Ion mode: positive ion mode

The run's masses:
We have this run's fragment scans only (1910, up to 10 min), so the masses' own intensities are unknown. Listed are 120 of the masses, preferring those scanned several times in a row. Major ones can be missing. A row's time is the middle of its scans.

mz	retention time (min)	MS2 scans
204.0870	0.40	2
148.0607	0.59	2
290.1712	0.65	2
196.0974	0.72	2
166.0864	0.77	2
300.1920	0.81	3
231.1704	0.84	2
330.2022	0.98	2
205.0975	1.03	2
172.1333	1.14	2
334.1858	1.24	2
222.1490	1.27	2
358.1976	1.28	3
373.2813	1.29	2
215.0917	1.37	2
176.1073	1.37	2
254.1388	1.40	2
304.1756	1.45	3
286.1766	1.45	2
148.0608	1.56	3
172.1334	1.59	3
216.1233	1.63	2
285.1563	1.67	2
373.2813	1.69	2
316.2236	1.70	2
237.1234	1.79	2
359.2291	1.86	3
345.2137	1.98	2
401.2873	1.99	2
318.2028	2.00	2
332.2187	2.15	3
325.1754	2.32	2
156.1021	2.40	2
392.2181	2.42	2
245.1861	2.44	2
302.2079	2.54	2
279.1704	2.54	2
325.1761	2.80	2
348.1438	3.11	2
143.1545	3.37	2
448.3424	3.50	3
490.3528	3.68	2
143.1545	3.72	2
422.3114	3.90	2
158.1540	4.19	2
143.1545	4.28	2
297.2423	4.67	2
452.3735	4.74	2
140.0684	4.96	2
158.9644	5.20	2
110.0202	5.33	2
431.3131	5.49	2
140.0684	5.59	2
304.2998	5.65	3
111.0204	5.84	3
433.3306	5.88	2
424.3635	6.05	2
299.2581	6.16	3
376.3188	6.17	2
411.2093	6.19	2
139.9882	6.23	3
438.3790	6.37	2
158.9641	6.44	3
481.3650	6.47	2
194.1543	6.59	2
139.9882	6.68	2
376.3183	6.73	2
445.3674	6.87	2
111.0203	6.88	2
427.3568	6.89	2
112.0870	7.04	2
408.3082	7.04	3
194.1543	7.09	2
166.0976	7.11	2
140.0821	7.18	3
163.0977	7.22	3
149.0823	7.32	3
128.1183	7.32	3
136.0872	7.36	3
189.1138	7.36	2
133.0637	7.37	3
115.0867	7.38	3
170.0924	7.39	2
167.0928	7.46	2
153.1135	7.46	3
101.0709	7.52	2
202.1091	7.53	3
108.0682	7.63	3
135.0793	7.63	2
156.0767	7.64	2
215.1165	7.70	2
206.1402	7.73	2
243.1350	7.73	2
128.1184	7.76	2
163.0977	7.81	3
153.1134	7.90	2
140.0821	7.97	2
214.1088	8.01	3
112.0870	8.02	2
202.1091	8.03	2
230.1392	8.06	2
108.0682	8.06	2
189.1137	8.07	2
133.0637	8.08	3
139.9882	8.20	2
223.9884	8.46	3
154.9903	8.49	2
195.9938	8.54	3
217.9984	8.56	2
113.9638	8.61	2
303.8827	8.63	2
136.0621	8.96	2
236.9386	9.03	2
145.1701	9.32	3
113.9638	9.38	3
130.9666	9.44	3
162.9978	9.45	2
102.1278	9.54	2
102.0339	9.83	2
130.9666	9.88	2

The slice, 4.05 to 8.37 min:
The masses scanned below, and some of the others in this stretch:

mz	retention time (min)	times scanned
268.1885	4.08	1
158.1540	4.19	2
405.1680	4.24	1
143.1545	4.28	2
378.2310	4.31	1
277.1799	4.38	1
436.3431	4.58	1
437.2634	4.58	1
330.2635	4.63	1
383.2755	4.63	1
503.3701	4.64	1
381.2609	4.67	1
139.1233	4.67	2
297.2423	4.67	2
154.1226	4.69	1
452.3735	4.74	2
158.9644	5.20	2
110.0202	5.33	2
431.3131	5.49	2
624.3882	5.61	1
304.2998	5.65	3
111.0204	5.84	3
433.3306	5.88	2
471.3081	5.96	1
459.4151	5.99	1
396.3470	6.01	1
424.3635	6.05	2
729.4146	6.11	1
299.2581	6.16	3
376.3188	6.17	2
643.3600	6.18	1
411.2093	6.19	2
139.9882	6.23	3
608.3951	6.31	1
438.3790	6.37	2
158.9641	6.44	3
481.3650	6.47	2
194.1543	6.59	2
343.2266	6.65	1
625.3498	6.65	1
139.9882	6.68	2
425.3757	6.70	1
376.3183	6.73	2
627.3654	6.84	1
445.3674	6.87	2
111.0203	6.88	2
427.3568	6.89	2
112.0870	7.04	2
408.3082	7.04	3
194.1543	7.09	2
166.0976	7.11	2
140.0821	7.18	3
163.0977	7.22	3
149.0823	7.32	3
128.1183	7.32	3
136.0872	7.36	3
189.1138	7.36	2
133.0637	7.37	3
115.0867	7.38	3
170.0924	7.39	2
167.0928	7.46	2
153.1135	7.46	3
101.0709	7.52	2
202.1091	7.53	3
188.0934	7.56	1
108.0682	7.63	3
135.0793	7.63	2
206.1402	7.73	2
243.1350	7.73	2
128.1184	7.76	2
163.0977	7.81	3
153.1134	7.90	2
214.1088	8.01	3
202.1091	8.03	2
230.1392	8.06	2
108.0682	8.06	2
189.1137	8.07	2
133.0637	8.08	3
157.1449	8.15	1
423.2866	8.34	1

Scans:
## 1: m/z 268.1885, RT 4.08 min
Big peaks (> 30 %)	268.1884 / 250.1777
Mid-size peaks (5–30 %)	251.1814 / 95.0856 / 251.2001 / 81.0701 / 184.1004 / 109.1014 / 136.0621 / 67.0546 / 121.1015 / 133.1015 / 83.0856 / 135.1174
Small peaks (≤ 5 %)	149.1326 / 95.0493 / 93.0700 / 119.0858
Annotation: Losses from the precursor: H2O to 250.1777. By mass alone: 136.0621 C5H6N5+, 83.0856 C6H11+, 67.0546 C5H7+. Tentative formulas, best first: C13H27NNaO3+, score 0.25.

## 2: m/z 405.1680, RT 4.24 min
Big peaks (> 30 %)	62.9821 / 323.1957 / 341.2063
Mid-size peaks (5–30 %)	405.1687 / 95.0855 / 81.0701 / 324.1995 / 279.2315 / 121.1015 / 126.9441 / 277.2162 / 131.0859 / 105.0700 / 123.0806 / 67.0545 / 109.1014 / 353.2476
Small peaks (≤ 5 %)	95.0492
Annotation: By mass alone: 131.0859 C10H11+, 123.0806 C8H11O+, 121.1015 C9H13+, 109.1014 C8H13+, 105.0700 C8H9+, 95.0855 C7H11+, 81.0701 C6H9+, 67.0545 C5H7+.

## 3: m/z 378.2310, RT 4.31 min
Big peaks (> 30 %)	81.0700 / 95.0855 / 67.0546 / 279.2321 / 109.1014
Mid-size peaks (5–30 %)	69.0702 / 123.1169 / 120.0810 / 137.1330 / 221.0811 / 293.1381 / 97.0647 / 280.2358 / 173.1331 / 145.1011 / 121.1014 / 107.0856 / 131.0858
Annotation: Likely formula C18H32O5S ([M+NH4]+, ion C18H36NO5S+). Estimated probability 0.77.
Assigned peaks:
  67.0546: C5H7+
  69.0702: C5H9+
  81.0700: C6H9+
  95.0855: C7H11+
  97.0647: C6H9O+
  107.0856: C8H11+
  109.1014: C8H13+
  121.1014: C9H13+
  123.1169: C9H15+
  131.0858: C10H11+
  137.1330: C10H17+
  145.1011: C11H13+
  173.1331: C13H17+
  279.2321: C18H31O2+

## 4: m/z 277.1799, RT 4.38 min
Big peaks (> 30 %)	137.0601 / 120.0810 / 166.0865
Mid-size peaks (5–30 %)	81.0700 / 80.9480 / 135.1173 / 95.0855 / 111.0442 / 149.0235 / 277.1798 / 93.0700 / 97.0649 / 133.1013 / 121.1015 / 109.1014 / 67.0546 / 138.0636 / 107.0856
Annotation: By mass alone: 137.0601 C8H9O2+, 135.1173 C10H15+, 133.1013 C10H13+, 121.1015 C9H13+, 111.0442 C6H7O2+, 109.1014 C8H13+, 107.0856 C8H11+, 97.0649 C6H9O+, 95.0855 C7H11+, 93.0700 C7H9+, 81.0700 C6H9+, 67.0546 C5H7+.

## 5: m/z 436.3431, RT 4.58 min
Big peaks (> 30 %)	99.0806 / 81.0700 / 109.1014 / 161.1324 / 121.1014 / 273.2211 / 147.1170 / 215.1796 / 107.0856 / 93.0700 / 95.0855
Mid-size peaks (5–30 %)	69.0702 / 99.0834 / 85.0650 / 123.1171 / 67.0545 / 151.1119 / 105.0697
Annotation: Best ion formula, uncertain: C26H46NO4+. Estimated probability 0.66.
Possible structures for C26H42O4 [M+NH4]+ (probability):
  Maxacalcitol, C=C1C(=CC=C2CCCC3(C)C2CCC3C(C)OCCC(C)(C)O)CC(O)CC1O (0.10)
  something else (0.90)
Assigned peaks:
  67.0545: C5H7+
  69.0702: C5H9+
  81.0700: C6H9+
  85.0650: C5H9O+
  93.0700: C7H9+
  95.0855: C7H11+
  99.0806: C6H11O+
  105.0697: C8H9+
  107.0856: C8H11+
  109.1014: C8H13+
  121.1014: C9H13+
  123.1171: C9H15+
  147.1170: C11H15+
  151.1119: C10H15O+
  161.1324: C12H17+
  215.1796: C16H23+
  273.2211: C19H29O+ (loss of C7H17NO3)

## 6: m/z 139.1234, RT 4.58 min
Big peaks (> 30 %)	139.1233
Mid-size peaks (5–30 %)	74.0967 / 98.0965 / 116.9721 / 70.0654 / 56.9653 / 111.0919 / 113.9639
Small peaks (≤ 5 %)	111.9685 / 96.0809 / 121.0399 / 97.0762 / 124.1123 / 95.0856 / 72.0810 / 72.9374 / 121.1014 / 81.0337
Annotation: Best ion formula, uncertain: C8H15N2+. The call may need more than this one scan. Estimated probability 0.73.
Assigned peaks:
  70.0654: C4H8N+ (loss of C4H7N)
  72.0810: C4H10N+ (loss of C4H5N)
  74.0967: C4H12N+ (loss of C4H3N)
  95.0856: C7H11+ (loss of CH4N2)
  96.0809: C6H10N+ (loss of C2H5N)
  97.0762: C5H9N2+ (loss of C3H6)
  98.0965: C6H12N+ (loss of C2H3N)
  111.0919: C6H11N2+ (loss of C2H4)
  139.1233: C8H15N2+ precursor

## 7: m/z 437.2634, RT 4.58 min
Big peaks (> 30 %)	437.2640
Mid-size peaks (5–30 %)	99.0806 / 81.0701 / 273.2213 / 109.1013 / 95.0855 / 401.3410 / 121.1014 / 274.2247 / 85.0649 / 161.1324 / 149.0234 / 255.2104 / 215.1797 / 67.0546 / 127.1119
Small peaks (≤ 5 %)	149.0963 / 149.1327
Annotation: By mass alone: 161.1324 C12H17+, 149.1327 C11H17+, 149.0963 C10H13O+, 127.1119 C8H15O+, 121.1014 C9H13+, 109.1013 C8H13+, 99.0806 C6H11O+, 95.0855 C7H11+, 85.0649 C5H9O+, 81.0701 C6H9+, 67.0546 C5H7+.

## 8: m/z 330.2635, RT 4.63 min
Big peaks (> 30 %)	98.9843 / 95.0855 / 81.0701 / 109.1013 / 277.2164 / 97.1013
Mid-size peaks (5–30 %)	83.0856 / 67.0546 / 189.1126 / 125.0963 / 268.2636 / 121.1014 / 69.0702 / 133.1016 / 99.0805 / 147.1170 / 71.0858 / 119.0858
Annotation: Composition C18H36NO4+; not identified further. Estimated probability 1.00.
Assigned peaks:
  67.0546: C5H7+
  69.0702: C5H9+
  71.0858: C5H11+
  81.0701: C6H9+
  83.0856: C6H11+
  95.0855: C7H11+
  97.1013: C7H13+
  99.0805: C6H11O+
  109.1013: C8H13+
  119.0858: C9H11+
  121.1014: C9H13+
  125.0963: C8H13O+
  133.1016: C10H13+
  147.1170: C11H15+
  189.1126: C9H17O4+ (loss of C9H19N)
  268.2636: C17H34NO+ (loss of CH2O3)
  277.2164: C18H29O2+ (loss of 2 H2O + NH3)

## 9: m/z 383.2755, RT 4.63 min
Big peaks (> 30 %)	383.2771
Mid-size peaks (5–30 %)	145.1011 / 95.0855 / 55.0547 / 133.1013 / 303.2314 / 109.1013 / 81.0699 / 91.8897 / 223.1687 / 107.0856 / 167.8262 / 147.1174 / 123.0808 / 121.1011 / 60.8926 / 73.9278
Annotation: Best ion formula, uncertain: C17H39N2O7+. Another ion of the same compound would help confirm this. Estimated probability 0.54.
Assigned peaks:
  55.0547: C4H7+
  81.0699: C6H9+
  95.0855: C7H11+
  107.0856: C8H11+
  109.1013: C8H13+
  121.1011: C9H13+
  123.0808: C8H11O+
  133.1013: C10H13+
  145.1011: C11H13+
  147.1174: C11H15+
  223.1687: C14H23O2+
  383.2771: C17H39N2O7+ precursor

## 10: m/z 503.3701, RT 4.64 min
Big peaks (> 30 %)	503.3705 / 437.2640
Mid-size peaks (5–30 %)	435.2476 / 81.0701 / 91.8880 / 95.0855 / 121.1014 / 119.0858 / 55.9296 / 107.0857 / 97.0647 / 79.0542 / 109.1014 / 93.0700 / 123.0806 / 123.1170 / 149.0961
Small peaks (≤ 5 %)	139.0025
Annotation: By mass alone: 149.0961 C10H13O+, 123.1170 C9H15+, 123.0806 C8H11O+, 121.1014 C9H13+, 119.0858 C9H11+, 109.1014 C8H13+, 107.0857 C8H11+, 97.0647 C6H9O+, 95.0855 C7H11+, 93.0700 C7H9+, 81.0701 C6H9+, 79.0542 C6H7+.

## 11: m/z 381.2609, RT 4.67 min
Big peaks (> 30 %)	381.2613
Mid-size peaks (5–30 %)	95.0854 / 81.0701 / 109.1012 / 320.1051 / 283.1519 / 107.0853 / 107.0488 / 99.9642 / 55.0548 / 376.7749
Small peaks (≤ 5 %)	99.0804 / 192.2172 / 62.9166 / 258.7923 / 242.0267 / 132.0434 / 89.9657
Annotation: Best ion formula, uncertain: C20H38NaO5+. Another ion of the same compound would help confirm this.

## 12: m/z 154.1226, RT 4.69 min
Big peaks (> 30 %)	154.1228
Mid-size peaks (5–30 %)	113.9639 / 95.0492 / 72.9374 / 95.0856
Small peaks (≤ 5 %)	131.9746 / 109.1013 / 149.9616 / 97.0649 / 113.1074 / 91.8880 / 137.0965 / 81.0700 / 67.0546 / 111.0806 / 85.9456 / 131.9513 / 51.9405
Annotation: Best ion formula, uncertain: C9H16NO+.

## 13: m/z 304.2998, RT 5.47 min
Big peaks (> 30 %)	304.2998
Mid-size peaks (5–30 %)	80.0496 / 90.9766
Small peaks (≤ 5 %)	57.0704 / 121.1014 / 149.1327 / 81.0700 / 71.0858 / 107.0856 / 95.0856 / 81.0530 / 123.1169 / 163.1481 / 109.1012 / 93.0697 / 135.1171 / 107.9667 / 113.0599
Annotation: [M]+ of C21H38N; probably Cetylpyridinium, CCCCCCCCCCCCCCCC[n+]1ccccc1 or a near isomer. Estimated probability 0.89. Class: Pyridines and derivatives.
Assigned peaks:
  57.0704: C4H9+
  71.0858: C5H11+
  80.0496: C5H6N+
  81.0700: C6H9+
  93.0697: C7H9+
  95.0856: C7H11+
  107.0856: C8H11+ (loss of C13H27N)
  109.1012: C8H13+ (loss of C13H25N)
  121.1014: C9H13+ (loss of C12H25N)
  123.1169: C9H15+ (loss of C12H23N)
  149.1327: C11H17+ (loss of C10H21N)
  163.1481: C12H19+ (loss of C9H19N)
  304.2998: C21H38N+ precursor

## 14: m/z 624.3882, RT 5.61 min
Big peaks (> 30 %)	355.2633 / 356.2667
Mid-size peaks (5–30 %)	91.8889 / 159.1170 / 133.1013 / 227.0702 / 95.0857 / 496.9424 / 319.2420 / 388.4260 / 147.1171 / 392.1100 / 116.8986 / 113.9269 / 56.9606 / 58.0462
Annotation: By mass alone: 159.1170 C12H15+, 147.1171 C11H15+, 133.1013 C10H13+, 95.0857 C7H11+.

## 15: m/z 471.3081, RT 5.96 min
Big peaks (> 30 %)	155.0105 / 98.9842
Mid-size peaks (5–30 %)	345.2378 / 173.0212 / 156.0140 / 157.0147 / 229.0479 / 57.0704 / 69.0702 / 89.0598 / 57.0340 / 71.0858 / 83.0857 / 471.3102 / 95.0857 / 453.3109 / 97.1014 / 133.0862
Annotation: Likely formula C24H48O6 ([M+K]+, ion C24H48KO6+). Another ion of the same compound would help confirm this. Estimated probability 0.87.
Assigned peaks:
  57.0340: C3H5O+
  57.0704: C4H9+
  69.0702: C5H9+
  71.0858: C5H11+
  83.0857: C6H11+
  95.0857: C7H11+
  97.1014: C7H13+
  98.9842: C2H4KO2+
  155.0105: C5H8KO3+
  173.0212: C5H10KO4+
  229.0479: C8H14KO5+
  471.3102: C24H48KO6+ precursor

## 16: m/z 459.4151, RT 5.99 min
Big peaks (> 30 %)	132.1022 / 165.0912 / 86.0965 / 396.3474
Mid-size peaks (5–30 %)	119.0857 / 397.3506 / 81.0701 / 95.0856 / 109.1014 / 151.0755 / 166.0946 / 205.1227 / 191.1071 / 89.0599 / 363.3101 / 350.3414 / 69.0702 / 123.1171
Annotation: Likely formula C26H51NO4 ([M+NH4]+, ion C26H55N2O4+). Estimated probability 0.71.
Possible structures for C26H51NO4 [M+NH4]+ (probability):
  CCCCCCCCCCCCCCCCCC(O)CC(=O)NC(CC(C)C)C(=O)O (in silico) (0.13)
  2-(docosanoylamino)-3-hydroxybutanoic acid, CCCCCCCCCCCCCCCCCCCCCC(=O)NC(C(=O)O)C(C)O (in silico) (0.03)
  something else (0.84)
Assigned peaks:
  69.0702: C5H9+
  81.0701: C6H9+
  86.0965: C5H12N+
  95.0856: C7H11+
  109.1014: C8H13+
  119.0857: C9H11+
  123.1171: C9H15+
  132.1022: C6H14NO2+
  151.0755: C9H11O2+
  165.0912: C10H13O2+
  191.1071: C12H15O2+
  205.1227: C13H17O2+
  350.3414: C23H44NO+
  396.3474: C24H46NO3+

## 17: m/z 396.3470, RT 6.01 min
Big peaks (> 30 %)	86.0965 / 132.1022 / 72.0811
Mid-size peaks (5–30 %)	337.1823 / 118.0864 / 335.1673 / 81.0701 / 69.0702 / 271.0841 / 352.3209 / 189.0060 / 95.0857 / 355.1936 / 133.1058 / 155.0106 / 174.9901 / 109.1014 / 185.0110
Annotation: Tentative: FA 18:1 amide of leucine (C24H45NO3, [M+H]+). Compound class: N-acyl amide.
Assigned peaks:
  81.0701: C6H9+
  86.0965: C5H12N+
  95.0857: C7H11+
  109.1014: C8H13+
  132.1022: C6H14NO2+

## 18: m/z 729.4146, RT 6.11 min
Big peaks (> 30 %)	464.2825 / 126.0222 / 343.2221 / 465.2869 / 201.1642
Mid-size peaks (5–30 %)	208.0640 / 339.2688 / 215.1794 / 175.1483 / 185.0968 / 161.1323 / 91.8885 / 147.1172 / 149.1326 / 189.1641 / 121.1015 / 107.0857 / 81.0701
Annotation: By mass alone: 161.1323 C12H17+, 149.1326 C11H17+, 147.1172 C11H15+, 121.1015 C9H13+, 107.0857 C8H11+, 81.0701 C6H9+.

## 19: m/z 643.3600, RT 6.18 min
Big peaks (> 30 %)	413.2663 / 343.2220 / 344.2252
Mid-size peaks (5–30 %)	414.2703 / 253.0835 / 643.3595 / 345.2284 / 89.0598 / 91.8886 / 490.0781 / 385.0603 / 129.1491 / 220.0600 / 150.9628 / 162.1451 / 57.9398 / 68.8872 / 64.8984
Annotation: Composition C38H52NaO7+; not identified further. Another ion of the same compound would help confirm this.

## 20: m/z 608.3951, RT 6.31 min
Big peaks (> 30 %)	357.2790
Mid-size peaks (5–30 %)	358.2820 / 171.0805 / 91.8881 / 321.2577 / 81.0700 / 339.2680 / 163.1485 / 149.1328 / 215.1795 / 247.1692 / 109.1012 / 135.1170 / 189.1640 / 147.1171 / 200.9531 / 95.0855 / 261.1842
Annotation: Tentative formulas, best first: C37H54NO6+, score 0.60. Under C37H54NO6+: fragments: 357.2790 C24H37O2+, 339.2680 C24H35O+, 321.2577 C24H33+, 261.1842 C17H25O2+, 247.1692 C16H23O2+, 215.1795 C16H23+, 189.1640 C14H21+, 171.0805 C12H11O+, 163.1485 C12H19+, 149.1328 C11H17+, 147.1171 C11H15+, 135.1170 C10H15+, 109.1012 C8H13+, 95.0855 C7H11+, 81.0700 C6H9+.

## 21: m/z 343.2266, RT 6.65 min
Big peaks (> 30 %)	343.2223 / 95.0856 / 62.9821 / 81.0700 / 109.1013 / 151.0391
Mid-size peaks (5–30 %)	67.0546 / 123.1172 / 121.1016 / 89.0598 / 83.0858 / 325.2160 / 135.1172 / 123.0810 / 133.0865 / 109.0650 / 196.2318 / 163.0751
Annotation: Losses from the precursor: H2O to 325.2160. By mass alone: 135.1172 C10H15+, 133.0865 C6H13O3+, 123.1172 C9H15+, 123.0810 C8H11O+, 121.1016 C9H13+, 109.1013 C8H13+, 109.0650 C7H9O+, 95.0856 C7H11+, 89.0598 C4H9O2+, 83.0858 C6H11+, 81.0700 C6H9+, 67.0546 C5H7+. Commonly read as 133.0865 (polyethylene glycol unit), 89.0598 (polyethylene glycol unit), though other structures fit.

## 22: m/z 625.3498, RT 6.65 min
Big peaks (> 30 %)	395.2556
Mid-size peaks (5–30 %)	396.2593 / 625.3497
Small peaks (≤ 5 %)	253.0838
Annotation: Likely formula C38H50O6 ([M+Na]+, ion C38H50NaO6+). Estimated probability 0.87. Class: Steroids and steroid derivatives. Another ion of the same compound would help confirm this.
Assigned peaks:
  395.2556: C24H36NaO3+
  625.3497: C38H50NaO6+ precursor

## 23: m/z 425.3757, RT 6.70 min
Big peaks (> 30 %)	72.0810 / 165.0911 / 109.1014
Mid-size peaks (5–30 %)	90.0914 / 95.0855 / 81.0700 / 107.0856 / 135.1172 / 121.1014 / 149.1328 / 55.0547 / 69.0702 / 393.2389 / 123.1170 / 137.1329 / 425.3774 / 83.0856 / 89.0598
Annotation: By mass alone: 149.1328 C11H17+, 137.1329 C10H17+, 135.1172 C10H15+, 123.1170 C9H15+, 121.1014 C9H13+, 109.1014 C8H13+, 107.0856 C8H11+, 95.0855 C7H11+, 90.0914 C4H12NO+, 89.0598 C4H9O2+, 83.0856 C6H11+, 81.0700 C6H9+, 72.0810 C4H10N+, 69.0702 C5H9+, 55.0547 C4H7+. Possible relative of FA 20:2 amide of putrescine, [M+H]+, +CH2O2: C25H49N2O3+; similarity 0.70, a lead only.

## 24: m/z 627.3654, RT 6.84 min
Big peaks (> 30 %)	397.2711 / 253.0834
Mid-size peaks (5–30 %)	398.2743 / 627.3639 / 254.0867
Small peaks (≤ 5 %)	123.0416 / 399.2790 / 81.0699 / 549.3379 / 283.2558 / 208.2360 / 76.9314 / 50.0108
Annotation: Best ion formula, uncertain: C38H52NaO6+. Estimated probability 0.53.
Assigned peaks:
  123.0416: C5H8NaO2+
  253.0834: C14H14NaO3+
  397.2711: C24H38NaO3+
  627.3639: C38H52NaO6+ precursor

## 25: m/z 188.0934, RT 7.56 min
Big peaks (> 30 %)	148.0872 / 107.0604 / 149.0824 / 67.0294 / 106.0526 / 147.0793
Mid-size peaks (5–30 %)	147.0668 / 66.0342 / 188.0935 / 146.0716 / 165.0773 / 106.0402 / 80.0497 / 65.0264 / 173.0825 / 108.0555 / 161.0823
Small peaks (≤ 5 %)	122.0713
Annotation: Best ion formula, uncertain: C9H10N5+. The call may need more than this one scan. Estimated probability 0.82.
Assigned peaks:
  66.0342: C4H4N+ (loss of C5H6N4)
  67.0294: C3H3N2+ (loss of C6H7N3)
  80.0497: C5H6N+ (loss of C4H4N4)
  106.0402: C5H4N3+ (loss of C4H6N2)
  106.0526: C6H6N2+•
  107.0604: C6H7N2+ (loss of C3H3N3)
  122.0713: C6H8N3+ (loss of C3H2N2)
  146.0716: C8H8N3+ (loss of CH2N2)
  147.0668: C7H7N4+ (loss of C2H3N)
  147.0793: C8H9N3+•
  148.0872: C8H10N3+ (loss of CN2)
  149.0824: C7H9N4+ (loss of C2HN)
  161.0823: C8H9N4+ (loss of HCN)
  188.0935: C9H10N5+ precursor

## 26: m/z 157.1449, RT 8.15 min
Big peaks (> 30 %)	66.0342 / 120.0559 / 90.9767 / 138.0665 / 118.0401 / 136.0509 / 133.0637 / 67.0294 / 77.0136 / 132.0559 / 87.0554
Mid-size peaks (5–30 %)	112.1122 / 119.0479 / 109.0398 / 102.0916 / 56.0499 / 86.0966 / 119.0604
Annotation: Best ion formula, uncertain: C7H17N4+. Another ion of the same compound would help confirm this. Much of the strong signal is not assigned to this ion.

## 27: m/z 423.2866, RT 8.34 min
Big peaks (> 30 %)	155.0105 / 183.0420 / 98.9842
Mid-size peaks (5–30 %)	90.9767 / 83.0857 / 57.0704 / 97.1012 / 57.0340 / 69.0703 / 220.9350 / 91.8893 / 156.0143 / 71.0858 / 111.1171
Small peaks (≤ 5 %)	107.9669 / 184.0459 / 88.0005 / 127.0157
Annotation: Likely formula C21H43O6P ([M+H]+, ion C21H44O6P+). Estimated probability 0.75.
Assigned peaks:
  57.0340: C3H5O+
  57.0704: C4H9+
  69.0703: C5H9+
  71.0858: C5H11+
  83.0857: C6H11+
  97.1012: C7H13+
  98.9842: H4O4P+
  111.1171: C8H15+
  127.0157: C2H8O4P+
  155.0105: C3H8O5P+
  183.0420: C5H12O5P+

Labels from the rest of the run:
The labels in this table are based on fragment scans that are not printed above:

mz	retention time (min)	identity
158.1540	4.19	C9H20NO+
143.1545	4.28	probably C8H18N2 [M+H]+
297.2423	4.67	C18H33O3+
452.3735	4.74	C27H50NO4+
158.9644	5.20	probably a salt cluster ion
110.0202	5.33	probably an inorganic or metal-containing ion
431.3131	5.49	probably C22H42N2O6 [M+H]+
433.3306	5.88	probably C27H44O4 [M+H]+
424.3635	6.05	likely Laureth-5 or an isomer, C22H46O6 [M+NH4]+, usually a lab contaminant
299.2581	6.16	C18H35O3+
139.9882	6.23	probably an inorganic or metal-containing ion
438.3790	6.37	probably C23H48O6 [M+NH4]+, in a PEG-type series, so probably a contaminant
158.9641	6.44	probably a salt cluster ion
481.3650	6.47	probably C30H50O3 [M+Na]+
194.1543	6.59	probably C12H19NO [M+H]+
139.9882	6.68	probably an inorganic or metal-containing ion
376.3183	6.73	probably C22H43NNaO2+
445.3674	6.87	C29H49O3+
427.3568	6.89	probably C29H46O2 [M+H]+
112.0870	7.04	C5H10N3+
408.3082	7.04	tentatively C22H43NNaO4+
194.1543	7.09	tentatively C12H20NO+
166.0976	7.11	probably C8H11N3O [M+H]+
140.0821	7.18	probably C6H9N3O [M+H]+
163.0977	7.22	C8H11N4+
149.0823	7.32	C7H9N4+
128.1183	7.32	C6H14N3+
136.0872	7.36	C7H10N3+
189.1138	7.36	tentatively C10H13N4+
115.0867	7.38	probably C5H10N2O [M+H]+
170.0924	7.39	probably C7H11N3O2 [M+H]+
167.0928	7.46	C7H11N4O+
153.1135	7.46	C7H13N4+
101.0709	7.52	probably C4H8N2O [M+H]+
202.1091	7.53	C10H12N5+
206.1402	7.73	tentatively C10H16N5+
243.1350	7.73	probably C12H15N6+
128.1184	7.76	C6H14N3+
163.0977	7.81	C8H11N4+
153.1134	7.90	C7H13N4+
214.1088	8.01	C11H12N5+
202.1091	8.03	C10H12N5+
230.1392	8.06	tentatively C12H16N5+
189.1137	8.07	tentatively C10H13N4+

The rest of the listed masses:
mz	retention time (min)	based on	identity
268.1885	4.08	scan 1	unknown
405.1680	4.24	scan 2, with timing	probably [M+2Na-H]+ of the molecule that gives 378.2310 (C18H32O5S)
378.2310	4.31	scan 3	probably C18H32O5S [M+NH4]+
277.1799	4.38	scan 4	unknown
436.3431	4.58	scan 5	tentatively C26H46NO4+
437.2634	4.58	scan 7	unknown
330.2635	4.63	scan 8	C18H36NO4+
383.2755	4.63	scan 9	tentatively C17H39N2O7+
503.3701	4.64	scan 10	unknown
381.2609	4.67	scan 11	tentatively C20H38NaO5+
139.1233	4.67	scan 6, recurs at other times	tentatively C8H15N2+ (perhaps background, or a peak's tail)
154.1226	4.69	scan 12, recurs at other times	tentatively C9H16NO+ (perhaps background, or a peak's tail)
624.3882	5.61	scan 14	unknown
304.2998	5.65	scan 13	likely Cetylpyridinium or an isomer, C21H38N [M]+, usually a lab contaminant
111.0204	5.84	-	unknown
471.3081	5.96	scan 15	probably C24H48O6 [M+K]+
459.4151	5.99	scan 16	probably C26H51NO4 [M+NH4]+
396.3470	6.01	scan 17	tentatively FA 18:1 amide of leucine or an isomer, C24H45NO3 [M+H]+
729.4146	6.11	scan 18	unknown
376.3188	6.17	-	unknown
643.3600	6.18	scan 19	probably C38H52NaO7+
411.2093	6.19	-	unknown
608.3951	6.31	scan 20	unknown
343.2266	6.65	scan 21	unknown
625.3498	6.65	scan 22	probably C38H50O6 [M+Na]+
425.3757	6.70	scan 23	unknown
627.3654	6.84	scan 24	tentatively C38H52NaO6+
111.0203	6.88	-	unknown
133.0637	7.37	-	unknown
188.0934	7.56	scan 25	tentatively C9H10N5+
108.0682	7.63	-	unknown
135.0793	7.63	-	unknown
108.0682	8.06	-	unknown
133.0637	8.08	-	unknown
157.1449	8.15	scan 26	tentatively C7H17N4+ (the spectrum may be mixed)
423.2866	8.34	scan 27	probably C21H43O6P [M+H]+

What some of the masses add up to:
- At 4.31 min, 2 masses probably come from one molecule, C18H32O5S: 378.2310 [M+NH4]+ and 405.1680 [M+2Na-H]+.